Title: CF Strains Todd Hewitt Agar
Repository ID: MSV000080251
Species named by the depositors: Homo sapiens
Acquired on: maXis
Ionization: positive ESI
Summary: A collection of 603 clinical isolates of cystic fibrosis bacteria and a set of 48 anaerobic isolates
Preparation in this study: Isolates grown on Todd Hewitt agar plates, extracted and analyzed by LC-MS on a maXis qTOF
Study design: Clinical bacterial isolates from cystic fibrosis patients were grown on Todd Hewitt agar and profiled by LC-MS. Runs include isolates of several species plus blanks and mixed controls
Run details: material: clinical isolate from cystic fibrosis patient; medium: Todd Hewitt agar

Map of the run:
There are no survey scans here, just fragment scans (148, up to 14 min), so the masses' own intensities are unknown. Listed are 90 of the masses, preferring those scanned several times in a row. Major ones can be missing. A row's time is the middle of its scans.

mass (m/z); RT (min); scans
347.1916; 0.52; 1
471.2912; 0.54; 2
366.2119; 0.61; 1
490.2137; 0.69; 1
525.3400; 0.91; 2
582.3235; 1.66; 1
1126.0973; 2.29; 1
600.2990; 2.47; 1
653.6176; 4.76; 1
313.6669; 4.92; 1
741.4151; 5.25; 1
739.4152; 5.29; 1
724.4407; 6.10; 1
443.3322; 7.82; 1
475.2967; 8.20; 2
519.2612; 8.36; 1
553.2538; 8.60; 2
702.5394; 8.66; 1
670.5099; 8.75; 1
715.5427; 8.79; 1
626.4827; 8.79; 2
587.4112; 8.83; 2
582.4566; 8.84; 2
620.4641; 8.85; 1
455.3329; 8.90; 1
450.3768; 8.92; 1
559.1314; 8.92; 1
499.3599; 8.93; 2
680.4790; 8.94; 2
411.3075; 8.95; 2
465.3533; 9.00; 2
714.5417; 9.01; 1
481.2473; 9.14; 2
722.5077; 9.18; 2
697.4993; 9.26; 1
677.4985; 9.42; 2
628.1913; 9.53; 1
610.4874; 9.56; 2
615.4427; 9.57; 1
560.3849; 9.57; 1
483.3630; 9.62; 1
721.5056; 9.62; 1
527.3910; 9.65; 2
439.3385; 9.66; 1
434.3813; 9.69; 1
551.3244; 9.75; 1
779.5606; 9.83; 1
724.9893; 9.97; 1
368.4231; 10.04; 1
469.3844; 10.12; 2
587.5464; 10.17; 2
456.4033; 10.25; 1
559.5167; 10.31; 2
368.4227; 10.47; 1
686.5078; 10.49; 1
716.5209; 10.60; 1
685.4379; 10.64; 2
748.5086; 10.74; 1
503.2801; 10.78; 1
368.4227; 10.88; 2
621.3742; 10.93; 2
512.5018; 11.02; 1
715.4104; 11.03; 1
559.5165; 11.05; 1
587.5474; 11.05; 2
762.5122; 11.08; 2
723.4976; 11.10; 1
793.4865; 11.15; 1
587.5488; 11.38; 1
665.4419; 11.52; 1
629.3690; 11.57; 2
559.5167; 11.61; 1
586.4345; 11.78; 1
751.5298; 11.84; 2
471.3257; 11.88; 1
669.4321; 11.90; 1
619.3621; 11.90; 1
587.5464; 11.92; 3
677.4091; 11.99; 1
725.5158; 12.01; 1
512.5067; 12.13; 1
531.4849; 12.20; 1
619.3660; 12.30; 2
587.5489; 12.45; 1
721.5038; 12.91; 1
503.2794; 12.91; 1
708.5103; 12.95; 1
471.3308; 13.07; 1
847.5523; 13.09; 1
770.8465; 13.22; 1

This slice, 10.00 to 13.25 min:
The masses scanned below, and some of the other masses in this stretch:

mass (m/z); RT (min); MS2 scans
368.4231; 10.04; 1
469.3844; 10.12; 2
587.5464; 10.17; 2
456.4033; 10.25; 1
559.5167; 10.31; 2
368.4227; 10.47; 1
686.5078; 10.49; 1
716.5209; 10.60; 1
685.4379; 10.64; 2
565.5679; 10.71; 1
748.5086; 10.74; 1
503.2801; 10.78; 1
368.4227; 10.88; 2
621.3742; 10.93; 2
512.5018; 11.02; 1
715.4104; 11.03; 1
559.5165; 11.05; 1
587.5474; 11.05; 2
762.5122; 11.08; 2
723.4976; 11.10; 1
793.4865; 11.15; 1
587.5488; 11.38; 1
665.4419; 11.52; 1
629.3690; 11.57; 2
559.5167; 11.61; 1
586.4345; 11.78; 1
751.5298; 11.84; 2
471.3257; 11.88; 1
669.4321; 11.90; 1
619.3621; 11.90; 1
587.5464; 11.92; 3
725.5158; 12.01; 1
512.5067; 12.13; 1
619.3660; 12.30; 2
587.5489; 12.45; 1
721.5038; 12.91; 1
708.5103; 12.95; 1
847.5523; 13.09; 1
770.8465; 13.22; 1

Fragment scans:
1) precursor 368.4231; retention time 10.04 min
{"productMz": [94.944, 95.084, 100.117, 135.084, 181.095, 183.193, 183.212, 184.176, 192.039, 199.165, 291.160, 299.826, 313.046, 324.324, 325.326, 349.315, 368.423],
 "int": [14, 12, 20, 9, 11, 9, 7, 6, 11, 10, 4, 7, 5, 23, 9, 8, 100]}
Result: Ion formula probably C25H54N+. This scan alone may not settle the call.

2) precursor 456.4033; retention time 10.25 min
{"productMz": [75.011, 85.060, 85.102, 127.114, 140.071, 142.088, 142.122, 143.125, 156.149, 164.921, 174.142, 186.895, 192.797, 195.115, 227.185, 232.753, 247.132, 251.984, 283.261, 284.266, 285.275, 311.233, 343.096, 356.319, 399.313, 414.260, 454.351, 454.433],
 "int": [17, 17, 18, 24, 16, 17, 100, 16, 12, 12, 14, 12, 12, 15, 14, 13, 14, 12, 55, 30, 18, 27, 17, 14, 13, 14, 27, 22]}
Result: Ion formula probably C27H54NO4+. Much of the strong signal is not assigned to this ion.

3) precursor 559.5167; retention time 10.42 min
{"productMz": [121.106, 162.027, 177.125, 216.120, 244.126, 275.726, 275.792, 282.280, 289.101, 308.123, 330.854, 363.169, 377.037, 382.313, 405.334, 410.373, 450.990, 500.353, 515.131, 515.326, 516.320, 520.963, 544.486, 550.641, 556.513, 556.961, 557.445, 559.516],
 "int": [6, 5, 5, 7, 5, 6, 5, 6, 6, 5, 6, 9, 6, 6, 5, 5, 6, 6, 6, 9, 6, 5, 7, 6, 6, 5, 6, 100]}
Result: Ion formula probably C34H68N2NaO2+. Another ion of the same compound would help confirm this.

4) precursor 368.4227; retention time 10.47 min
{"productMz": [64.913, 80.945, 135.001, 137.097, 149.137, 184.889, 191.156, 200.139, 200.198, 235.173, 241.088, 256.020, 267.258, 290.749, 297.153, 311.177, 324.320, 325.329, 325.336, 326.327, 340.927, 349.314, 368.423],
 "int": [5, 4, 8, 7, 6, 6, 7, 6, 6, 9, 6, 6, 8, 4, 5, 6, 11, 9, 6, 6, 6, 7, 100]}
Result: Ion formula probably C25H54N+. This scan alone may not settle the call.

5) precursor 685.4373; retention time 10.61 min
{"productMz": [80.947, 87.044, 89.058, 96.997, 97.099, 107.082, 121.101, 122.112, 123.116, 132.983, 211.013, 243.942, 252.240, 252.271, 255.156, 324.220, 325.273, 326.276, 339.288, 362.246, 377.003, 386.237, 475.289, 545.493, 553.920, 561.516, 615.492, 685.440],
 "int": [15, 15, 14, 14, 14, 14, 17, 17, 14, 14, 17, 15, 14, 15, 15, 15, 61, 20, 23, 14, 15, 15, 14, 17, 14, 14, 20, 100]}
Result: Fragments with one fitting formula: 121.101 C9H13+, 89.058 C4H9O2+, 87.044 C4H7O2+. Often a marker: 89.058 (polyethylene glycol unit); isomers are possible. Formula: undetermined. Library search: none.

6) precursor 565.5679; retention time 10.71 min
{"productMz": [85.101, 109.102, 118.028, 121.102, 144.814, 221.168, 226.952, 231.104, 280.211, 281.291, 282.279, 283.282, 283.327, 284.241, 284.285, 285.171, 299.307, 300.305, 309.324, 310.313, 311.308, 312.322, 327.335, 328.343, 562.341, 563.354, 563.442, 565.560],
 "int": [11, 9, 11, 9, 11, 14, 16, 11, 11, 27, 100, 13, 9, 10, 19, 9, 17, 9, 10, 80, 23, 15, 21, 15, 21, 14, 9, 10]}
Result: Ion formula probably C36H73N2O2+.

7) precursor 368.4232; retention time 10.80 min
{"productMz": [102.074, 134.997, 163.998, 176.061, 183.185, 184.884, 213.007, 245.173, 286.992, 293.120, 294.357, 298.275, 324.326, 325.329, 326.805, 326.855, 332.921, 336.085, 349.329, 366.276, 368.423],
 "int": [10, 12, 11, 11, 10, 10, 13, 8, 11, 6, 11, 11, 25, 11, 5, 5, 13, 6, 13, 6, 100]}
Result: Ion formula probably C25H54N+. This scan alone may not settle the call. Much of the strong signal is not assigned to this ion.

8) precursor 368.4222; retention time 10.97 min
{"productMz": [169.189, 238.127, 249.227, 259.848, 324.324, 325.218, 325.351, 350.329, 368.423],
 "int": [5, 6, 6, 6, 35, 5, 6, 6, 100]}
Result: Ion formula probably C25H54N+. This scan alone may not settle the call.

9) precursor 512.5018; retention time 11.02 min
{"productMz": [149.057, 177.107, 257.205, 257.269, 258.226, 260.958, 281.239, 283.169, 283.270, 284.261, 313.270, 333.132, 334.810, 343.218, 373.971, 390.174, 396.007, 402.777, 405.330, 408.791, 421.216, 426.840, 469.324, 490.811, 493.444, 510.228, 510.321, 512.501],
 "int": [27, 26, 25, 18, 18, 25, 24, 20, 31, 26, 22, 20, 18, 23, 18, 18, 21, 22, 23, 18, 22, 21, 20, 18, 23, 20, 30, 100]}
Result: Ion formula probably C32H66NO3+. This scan alone may not settle the call. Much of the strong signal is not assigned to this ion.

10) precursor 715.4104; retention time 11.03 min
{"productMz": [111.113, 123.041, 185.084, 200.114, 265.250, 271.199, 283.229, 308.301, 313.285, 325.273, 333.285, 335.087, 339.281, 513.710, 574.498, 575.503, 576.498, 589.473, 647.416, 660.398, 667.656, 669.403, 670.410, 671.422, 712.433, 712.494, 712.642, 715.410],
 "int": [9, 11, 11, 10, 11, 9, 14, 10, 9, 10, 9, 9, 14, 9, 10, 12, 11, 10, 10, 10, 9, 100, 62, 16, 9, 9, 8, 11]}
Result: Losses from the precursor: CO2 to 671.422, CH2O2 to 669.403. Formula: undetermined. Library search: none.

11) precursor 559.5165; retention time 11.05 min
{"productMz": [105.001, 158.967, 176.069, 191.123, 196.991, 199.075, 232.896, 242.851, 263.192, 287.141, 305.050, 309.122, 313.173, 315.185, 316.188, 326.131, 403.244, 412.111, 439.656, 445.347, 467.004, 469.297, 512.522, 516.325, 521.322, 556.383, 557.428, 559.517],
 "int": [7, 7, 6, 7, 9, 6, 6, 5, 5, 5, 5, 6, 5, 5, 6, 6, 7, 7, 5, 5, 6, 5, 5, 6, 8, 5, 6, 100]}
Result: Ion formula probably C34H68N2NaO2+. Another ion of the same compound would help confirm this.

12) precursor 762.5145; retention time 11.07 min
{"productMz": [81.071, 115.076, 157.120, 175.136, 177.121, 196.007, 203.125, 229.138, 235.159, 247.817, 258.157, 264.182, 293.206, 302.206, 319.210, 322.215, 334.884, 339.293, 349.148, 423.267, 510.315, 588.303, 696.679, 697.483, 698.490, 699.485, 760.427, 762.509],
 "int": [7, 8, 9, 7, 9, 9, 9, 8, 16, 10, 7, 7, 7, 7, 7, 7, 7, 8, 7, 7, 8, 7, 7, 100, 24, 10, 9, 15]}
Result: Fragments with one fitting formula: 115.076 C6H11O2+, 81.071 C6H9+. Formula: undetermined. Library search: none.

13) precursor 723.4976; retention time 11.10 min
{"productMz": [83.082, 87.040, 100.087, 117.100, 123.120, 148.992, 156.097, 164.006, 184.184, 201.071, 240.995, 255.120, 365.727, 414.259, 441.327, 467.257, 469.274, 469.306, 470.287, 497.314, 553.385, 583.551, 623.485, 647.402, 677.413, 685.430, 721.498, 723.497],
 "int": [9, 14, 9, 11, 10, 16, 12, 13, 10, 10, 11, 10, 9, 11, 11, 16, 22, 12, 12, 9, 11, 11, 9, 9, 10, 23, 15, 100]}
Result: Ion formula probably C39H73NaO8P+. Another ion of the same compound would help confirm this.

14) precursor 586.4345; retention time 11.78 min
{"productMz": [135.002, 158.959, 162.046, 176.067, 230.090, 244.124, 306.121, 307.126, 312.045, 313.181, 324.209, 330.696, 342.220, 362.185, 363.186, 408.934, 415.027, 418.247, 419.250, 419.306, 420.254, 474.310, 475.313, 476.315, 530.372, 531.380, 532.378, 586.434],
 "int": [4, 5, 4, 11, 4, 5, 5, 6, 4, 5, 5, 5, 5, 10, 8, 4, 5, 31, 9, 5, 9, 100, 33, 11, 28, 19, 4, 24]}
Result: Ion formula probably C38H56N3O2+. This scan alone may not settle the call. Confidence 0.71.
Peak assignments: 586.434: C38H56N3O2+ (precursor) | 530.372: C34H48N3O2+ (loss of C4H8) | 474.310: C30H40N3O2+ | 419.306: C28H39N2O+ | 418.247: C26H32N3O2+ | 362.185: C22H24N3O2+ | 342.220: C25H28N+ | 306.121: C18H16N3O2+ | 230.090: C12H12N3O2+

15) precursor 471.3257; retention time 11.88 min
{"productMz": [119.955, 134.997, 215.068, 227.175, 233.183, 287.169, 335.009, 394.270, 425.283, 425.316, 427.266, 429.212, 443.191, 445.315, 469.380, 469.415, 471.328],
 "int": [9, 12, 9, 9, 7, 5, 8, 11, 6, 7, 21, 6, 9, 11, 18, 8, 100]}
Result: Losses from the precursor: CH2O2 to 425.316, C2H6O to 425.283. Formula: undetermined. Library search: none.

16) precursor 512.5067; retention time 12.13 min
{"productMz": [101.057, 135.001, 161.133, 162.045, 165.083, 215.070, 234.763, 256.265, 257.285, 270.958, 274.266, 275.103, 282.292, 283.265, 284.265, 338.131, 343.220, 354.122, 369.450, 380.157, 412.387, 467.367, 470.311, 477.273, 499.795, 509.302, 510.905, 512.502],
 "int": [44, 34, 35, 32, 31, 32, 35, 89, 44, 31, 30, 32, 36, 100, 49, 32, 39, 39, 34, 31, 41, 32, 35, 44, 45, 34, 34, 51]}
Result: Ion formula probably C32H66NO3+. This scan alone may not settle the call. Much of the strong signal is not assigned to this ion.

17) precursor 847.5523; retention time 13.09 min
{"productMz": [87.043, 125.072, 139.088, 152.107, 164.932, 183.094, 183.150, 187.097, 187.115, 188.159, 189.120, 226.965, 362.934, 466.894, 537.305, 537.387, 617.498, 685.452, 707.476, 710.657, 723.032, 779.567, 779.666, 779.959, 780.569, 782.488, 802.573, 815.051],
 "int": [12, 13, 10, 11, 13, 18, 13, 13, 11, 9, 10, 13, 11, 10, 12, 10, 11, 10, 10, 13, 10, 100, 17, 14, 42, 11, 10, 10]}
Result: Fragments with one fitting formula: 152.107 C9H14NO+, 125.072 C6H9N2O+, 87.043 C4H7O2+. Formula: undetermined. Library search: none.

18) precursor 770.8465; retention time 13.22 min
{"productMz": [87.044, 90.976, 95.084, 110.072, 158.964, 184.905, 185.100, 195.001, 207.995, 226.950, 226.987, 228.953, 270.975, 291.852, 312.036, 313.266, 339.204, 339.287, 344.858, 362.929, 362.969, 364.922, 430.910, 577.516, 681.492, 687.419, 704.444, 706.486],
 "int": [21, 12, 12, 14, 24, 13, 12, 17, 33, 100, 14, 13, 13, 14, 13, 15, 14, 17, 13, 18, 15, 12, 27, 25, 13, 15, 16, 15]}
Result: Likely salt cluster ion. This scan alone may not settle the call. Confidence 0.88.

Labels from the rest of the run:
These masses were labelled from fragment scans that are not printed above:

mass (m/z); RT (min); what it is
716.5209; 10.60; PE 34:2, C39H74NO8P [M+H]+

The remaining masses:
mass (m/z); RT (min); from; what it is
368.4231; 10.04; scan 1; tentatively C25H54N+
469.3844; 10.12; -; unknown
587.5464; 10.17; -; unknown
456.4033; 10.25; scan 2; tentatively C27H54NO4+ (the spectrum may be mixed)
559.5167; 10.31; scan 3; tentatively C34H68N2NaO2+
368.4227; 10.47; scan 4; tentatively C25H54N+
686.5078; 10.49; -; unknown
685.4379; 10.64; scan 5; unknown
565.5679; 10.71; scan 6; tentatively C36H73N2O2+
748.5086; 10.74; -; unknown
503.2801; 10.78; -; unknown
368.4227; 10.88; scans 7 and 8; tentatively C25H54N+ (the spectrum may be mixed)
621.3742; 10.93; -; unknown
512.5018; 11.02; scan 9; tentatively C32H66NO3+ (the spectrum may be mixed)
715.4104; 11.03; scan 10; unknown
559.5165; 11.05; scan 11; tentatively C34H68N2NaO2+
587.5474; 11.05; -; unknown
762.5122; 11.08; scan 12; unknown
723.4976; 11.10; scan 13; tentatively C39H73NaO8P+
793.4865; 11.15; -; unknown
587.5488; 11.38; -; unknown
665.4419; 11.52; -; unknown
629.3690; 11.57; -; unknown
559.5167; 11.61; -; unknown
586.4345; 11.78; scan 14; tentatively C38H56N3O2+
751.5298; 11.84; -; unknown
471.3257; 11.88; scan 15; unknown
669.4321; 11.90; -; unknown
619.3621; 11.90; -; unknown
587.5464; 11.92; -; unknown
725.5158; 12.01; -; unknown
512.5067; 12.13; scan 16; tentatively C32H66NO3+ (the spectrum may be mixed)
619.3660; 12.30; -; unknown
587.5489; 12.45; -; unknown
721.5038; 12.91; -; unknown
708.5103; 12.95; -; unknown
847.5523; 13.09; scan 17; unknown
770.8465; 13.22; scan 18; probably a salt cluster ion